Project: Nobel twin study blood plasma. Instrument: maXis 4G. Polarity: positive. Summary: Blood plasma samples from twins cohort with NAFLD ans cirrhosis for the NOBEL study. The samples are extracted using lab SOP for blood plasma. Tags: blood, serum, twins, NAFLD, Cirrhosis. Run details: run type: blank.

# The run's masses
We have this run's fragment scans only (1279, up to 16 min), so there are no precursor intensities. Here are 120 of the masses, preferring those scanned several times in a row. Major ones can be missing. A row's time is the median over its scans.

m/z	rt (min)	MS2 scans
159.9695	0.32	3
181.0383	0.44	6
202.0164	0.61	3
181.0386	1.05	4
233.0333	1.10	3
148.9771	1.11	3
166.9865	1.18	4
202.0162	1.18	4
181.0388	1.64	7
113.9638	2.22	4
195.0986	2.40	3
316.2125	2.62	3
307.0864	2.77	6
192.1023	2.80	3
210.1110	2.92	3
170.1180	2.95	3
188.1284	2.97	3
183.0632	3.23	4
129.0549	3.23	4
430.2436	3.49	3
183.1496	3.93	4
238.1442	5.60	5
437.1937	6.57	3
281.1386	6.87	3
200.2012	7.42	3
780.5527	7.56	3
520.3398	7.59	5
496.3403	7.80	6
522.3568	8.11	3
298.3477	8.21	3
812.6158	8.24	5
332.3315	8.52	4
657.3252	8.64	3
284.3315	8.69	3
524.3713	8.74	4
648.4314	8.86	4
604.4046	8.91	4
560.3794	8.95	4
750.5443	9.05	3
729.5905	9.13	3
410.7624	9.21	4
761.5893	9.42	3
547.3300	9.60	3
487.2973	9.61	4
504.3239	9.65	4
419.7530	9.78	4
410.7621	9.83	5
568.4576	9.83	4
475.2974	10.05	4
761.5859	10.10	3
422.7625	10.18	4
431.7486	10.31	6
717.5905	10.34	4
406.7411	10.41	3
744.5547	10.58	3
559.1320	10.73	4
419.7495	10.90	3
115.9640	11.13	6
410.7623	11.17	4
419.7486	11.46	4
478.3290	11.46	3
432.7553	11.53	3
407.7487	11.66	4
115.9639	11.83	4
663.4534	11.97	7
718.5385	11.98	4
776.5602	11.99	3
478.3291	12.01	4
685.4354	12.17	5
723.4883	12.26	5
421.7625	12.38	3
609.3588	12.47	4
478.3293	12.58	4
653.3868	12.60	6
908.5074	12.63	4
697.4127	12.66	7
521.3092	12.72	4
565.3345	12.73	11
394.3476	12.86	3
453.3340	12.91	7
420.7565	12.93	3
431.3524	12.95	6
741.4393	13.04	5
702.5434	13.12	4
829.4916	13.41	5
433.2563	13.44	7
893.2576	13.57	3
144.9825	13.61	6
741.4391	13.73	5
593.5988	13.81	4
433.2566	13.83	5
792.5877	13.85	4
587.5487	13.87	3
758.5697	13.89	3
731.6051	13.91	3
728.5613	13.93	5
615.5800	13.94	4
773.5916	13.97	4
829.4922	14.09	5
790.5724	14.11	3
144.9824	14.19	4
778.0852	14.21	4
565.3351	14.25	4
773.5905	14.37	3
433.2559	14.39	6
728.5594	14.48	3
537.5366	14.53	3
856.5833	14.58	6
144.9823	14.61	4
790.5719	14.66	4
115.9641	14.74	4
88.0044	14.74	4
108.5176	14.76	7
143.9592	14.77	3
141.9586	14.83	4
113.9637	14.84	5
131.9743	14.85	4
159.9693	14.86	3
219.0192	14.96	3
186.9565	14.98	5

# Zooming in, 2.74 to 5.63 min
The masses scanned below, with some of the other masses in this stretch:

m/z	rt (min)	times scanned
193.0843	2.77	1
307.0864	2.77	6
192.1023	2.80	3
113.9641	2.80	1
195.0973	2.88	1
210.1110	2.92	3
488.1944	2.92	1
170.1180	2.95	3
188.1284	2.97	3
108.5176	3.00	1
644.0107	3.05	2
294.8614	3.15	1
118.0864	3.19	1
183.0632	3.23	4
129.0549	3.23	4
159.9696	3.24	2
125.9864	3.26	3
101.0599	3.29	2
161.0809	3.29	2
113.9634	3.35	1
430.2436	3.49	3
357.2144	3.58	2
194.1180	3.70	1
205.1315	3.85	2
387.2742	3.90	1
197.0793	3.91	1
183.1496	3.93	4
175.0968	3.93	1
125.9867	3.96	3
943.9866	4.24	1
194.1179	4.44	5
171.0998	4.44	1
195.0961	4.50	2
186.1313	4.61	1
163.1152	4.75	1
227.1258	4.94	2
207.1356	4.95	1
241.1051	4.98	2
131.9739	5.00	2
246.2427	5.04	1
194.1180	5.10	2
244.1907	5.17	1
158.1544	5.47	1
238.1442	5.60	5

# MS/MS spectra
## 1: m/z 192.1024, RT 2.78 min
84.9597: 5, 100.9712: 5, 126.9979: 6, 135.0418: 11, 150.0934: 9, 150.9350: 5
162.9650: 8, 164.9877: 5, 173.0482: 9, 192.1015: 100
Ion formula probably C11H14NO2+. A better scan would help confirm this.

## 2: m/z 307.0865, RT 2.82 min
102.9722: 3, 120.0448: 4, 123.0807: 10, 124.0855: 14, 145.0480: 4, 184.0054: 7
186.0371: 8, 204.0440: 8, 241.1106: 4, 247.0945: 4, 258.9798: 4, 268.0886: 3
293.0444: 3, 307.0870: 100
C13H15N4O3S+; most likely C13H14N4O3S as [M+H]+. No structure assigned.

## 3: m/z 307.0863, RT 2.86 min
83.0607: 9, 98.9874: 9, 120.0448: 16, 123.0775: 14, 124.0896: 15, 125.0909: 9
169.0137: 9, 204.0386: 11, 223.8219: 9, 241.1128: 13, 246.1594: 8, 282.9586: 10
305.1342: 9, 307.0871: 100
Ion formula C13H15N4O3S+; adduct and structure open. A better scan would help confirm this.

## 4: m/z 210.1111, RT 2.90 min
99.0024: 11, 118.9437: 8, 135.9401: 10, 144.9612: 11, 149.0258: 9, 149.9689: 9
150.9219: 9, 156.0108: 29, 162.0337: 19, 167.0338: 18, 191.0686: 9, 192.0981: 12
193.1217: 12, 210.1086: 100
Ion formula probably C9H17NNaO3+. Another ion of the same compound would help confirm this.

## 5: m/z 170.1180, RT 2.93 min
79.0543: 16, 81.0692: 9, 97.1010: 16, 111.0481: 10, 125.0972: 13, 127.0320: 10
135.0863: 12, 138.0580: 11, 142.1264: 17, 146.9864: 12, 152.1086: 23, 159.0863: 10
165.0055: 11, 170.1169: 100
Ion formula C9H16NO2+; adduct and structure open.

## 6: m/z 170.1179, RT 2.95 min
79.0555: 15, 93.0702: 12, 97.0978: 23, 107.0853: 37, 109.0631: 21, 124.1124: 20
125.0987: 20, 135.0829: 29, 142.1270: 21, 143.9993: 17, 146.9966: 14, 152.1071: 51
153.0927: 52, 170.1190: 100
Ion formula C9H16NO2+; adduct and structure open.

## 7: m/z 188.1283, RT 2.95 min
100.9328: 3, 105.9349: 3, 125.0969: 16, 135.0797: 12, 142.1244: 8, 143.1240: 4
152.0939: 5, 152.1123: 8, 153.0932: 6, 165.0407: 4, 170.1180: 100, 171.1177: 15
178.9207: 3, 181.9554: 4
C9H18NO3+; most likely C9H17NO3 as [M+H]+. No structure assigned. A better scan would help confirm this. Estimated probability 0.71.
Annotated peaks: m/z 125.0969 C8H13O+ (CH5NO2 lost); m/z 135.0797 C9H11O+ (2 H2O + NH3 lost); m/z 170.1180 C9H16NO2+ (H2O lost)

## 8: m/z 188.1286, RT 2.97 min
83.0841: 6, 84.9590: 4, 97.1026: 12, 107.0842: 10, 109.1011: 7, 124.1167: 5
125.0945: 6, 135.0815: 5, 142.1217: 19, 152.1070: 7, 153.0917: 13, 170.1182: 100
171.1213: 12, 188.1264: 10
C9H18NO3+; most likely C9H17NO3 as [M+H]+. No structure assigned. Estimated probability 0.92. Class: Fatty Acyls. A better scan would help confirm this.
Candidates for C9H17NO3 [M+H]+, with the chance of each: 9-amino-9-oxononanoic acid, NC(=O)CCCCCCCC(=O)O (0.28); 3-(2-amino-2-oxoethyl)-5-methylhexanoic acid, CC(C)CC(CC(N)=O)CC(=O)O (0.05); none of these (0.67)
Annotated peaks: m/z 109.1011 C8H13+ (CH5NO3 lost); m/z 142.1217 C8H16NO+ (CH2O2 lost); m/z 152.1070 C9H14NO+ (2 H2O lost); m/z 153.0917 C9H13O2+ (H2O + NH3 lost); m/z 170.1182 C9H16NO2+ (H2O lost); m/z 188.1264 C9H18NO3+ (precursor)

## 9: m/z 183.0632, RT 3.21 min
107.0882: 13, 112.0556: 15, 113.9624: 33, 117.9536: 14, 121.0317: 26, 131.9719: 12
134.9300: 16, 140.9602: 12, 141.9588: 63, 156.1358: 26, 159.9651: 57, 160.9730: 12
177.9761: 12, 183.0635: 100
Reads as inorganic or metal-containing ion. A better scan would help confirm this. Estimated probability 0.78.

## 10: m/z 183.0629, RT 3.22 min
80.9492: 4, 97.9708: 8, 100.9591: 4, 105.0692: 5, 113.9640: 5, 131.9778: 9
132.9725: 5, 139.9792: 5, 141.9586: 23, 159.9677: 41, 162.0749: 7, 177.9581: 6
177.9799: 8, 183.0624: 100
Ion formula C7H12NaO4+; adduct and structure open. Another ion of the same compound would help confirm this.

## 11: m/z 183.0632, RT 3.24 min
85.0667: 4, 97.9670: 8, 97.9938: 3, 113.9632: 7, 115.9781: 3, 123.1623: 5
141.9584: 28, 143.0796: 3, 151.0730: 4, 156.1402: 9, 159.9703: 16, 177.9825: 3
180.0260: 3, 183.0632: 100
Reads as inorganic or metal-containing ion. A better scan would help confirm this. Estimated probability 0.78.

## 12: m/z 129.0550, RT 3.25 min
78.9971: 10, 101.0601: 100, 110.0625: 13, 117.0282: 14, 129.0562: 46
C6H9O3+; most likely C6H8O3 as [M+H]+. No structure assigned. Estimated probability 0.83.
Candidates for C6H8O3 [M+H]+, with the chance of each: Furaneol, CC1=C(O)C(=O)C(C)O1 (0.18); 2,5-dioxabicyclo[4.1.0]heptane-7-carbaldehyde, O=CC1C2OCCOC12 (0.05); none of these (0.77)
Annotated peaks: m/z 101.0601 C5H9O2+ (CO lost)

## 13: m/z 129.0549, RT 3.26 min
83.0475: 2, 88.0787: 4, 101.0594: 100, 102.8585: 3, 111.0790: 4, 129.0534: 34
C6H9O3+; most likely C6H8O3 as [M+H]+. No structure assigned. Estimated probability 0.71.
Candidates for C6H8O3 [M+H]+, with the chance of each: Furaneol, CC1=C(O)C(=O)C(C)O1 (0.04); 5-hydroxy-3,4-dimethyl-3H-furan-2-one, CC1=C(O)OC(=O)C1C (0.04); 3-ethenyl-1,4-dioxan-2-one, C=CC1OCCOC1=O (0.04); none of these (0.88)
Annotated peaks: m/z 101.0594 C5H9O2+ (CO lost); m/z 129.0534 C6H9O3+ (precursor)

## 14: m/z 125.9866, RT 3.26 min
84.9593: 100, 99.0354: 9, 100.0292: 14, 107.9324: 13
Reads as inorganic or metal-containing ion. Estimated probability 0.65.

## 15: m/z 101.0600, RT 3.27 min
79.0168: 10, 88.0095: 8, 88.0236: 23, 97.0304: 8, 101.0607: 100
Ion formula probably C5H9O2+. A better scan would help confirm this.

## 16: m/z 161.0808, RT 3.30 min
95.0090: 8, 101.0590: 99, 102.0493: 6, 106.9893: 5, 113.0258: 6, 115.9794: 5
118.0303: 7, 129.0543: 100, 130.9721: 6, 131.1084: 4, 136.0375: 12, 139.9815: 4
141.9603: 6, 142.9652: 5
C7H13O4+; most likely C7H12O4 as [M+H]+. No structure assigned. Estimated probability 0.75.
Annotated peaks: m/z 101.0590 C5H9O2+ (C2H4O2 lost); m/z 129.0543 C6H9O3+ (CH4O lost)

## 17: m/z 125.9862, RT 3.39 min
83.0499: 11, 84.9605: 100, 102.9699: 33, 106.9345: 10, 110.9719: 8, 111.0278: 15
Reads as inorganic or metal-containing ion. Estimated probability 0.80.

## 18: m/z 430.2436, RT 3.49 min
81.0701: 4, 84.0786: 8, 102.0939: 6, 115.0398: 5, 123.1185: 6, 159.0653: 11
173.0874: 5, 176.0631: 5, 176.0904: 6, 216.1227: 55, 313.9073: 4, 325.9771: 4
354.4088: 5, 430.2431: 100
Ion formula probably C21H36NO8+. Estimated probability 0.80.
Annotated peaks: m/z 81.0701 C6H9+; m/z 115.0398 C5H7O3+; m/z 159.0653 C7H11O4+; m/z 216.1227 C10H18NO4+; m/z 430.2431 C21H36NO8+ (precursor)

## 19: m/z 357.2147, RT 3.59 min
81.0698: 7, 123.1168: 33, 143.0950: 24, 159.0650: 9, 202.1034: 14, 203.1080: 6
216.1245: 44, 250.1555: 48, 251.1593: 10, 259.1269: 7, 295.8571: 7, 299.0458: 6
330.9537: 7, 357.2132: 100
Formula: undetermined. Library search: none.

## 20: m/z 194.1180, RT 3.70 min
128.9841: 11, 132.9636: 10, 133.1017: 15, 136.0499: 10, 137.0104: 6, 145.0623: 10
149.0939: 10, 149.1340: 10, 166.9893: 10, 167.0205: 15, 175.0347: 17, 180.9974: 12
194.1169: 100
Ion formula probably C11H16NO2+.

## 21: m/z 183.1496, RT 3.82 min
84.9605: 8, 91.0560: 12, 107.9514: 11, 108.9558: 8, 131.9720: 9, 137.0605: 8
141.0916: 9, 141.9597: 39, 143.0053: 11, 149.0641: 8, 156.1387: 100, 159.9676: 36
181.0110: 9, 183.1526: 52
Precursor loses HCN to 156.1387. Formula: undetermined. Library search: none.

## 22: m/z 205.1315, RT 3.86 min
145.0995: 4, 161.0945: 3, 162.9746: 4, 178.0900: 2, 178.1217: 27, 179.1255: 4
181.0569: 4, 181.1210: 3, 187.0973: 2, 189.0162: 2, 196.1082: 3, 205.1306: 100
Ion formula C10H18N2NaO+; adduct and structure open. A better scan would help confirm this.

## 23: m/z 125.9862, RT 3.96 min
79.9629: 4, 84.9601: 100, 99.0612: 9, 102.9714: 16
Reads as inorganic or metal-containing ion. Estimated probability 0.65.

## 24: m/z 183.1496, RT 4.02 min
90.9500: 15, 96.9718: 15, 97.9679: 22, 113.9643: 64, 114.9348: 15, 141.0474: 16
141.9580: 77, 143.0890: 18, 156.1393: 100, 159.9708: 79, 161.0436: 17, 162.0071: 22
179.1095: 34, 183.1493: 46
Ion formula C10H19N2O+; adduct and structure open. A better scan would help confirm this. Much of the strong signal is not assigned to this ion.

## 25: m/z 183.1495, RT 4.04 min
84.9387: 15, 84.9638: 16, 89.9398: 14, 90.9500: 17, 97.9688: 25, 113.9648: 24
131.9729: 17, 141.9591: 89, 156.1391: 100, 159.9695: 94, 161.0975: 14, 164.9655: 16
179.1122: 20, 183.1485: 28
Ion formula C10H19N2O+; adduct and structure open. A better scan would help confirm this. Much of the strong signal is not assigned to this ion.

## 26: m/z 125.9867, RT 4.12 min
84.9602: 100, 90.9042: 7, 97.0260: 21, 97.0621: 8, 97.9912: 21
Reads as inorganic or metal-containing ion. A better scan would help confirm this. Estimated probability 0.78.

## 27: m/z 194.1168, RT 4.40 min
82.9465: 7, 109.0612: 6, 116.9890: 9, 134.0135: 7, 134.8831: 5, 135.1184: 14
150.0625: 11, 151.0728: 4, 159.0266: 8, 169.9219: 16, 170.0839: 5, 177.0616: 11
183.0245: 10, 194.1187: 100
Ion formula probably C11H16NO2+. A better scan would help confirm this.

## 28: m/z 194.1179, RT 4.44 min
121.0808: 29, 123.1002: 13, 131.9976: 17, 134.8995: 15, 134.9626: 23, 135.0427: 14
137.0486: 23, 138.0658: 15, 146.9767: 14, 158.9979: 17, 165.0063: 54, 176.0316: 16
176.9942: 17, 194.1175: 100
Ion formula probably C11H16NO2+. Much of the strong signal is not assigned to this ion.

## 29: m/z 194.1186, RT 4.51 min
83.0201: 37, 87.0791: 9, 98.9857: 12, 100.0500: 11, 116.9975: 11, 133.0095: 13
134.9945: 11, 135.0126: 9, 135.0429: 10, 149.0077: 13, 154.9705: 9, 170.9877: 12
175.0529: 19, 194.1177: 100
Ion formula C11H16NO2+; adduct and structure open. A better scan would help confirm this.

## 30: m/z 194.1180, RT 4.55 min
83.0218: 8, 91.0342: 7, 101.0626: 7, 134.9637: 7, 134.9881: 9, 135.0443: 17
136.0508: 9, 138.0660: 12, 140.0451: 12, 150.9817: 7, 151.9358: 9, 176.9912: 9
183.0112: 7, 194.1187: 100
Ion formula probably C11H16NO2+.

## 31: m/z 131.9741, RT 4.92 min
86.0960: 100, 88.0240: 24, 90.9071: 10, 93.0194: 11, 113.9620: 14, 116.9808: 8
Probably not a sample metabolite as such: iron adduct ion, FeC2H6NO2+. A better scan would help confirm this. Estimated probability 0.93.

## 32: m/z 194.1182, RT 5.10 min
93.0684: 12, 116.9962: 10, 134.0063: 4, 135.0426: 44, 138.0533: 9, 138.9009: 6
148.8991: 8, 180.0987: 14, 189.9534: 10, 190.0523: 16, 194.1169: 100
Ion formula probably C11H16NO2+. A better scan would help confirm this.

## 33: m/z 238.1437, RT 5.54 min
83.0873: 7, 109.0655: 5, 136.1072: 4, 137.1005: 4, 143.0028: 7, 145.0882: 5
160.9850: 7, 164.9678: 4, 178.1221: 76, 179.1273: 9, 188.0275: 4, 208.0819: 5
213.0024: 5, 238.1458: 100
Precursor loses C2H4O2 to 178.1221. Formula candidates: C13H20NO3+ 0.09. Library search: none.

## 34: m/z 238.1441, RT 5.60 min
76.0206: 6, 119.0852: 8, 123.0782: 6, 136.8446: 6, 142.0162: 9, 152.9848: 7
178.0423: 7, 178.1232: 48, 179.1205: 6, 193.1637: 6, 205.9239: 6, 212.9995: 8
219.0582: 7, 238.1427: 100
Ion formula probably C13H20NO3+.

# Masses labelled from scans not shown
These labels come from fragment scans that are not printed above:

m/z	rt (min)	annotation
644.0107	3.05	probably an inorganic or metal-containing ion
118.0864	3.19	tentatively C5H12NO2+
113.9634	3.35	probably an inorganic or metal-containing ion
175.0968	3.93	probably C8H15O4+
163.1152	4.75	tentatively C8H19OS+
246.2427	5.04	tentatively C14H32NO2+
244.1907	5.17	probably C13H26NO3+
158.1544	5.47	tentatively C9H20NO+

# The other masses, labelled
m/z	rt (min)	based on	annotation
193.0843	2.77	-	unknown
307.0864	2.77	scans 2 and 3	probably C13H14N4O3S [M+H]+
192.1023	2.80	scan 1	tentatively C11H14NO2+
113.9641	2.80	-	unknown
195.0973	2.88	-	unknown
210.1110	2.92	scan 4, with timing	probably [M+Na]+ of the molecule that gives 188.1284 (C9H17NO3)
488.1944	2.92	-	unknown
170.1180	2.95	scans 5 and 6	probably C9H16NO2+
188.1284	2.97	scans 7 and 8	probably C9H17NO3 [M+H]+
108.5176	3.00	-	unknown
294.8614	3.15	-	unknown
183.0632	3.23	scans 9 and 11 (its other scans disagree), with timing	probably [M+Na]+ of the molecule that gives 161.0809 (C7H12O4)
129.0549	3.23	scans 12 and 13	probably C6H8O3 [M+H]+
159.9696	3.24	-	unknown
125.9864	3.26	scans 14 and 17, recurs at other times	probably an inorganic or metal-containing ion (perhaps background, or a peak's tail)
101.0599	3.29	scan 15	tentatively C5H9O2+
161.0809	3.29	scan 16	probably C7H12O4 [M+H]+
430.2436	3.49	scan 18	tentatively C21H36NO8+
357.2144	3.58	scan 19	unknown
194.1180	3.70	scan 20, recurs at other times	tentatively C11H16NO2+ (perhaps background, or a peak's tail)
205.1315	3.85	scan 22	probably C10H18N2NaO+
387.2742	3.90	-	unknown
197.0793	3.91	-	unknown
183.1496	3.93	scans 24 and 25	probably C10H19N2O+ (the spectrum may be mixed)
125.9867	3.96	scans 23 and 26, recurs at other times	probably an inorganic or metal-containing ion (perhaps background, or a peak's tail)
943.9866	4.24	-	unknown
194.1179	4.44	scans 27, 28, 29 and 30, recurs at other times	tentatively C11H16NO2+ (perhaps background, or a peak's tail)
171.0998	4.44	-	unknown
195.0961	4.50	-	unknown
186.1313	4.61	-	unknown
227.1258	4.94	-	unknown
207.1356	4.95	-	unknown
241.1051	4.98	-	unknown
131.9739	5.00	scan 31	probably an iron adduct ion
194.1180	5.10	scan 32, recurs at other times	tentatively C11H16NO2+ (perhaps background, or a peak's tail)
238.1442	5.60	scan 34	tentatively C13H20NO3+

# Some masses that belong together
- At 2.97 min, 2 masses probably come from one molecule, C9H17NO3: 188.1284 [M+H]+ and 210.1110 [M+Na]+.
- At 3.29 min, 2 masses probably come from one molecule, C7H12O4: 161.0809 [M+H]+ and 183.0632 [M+Na]+.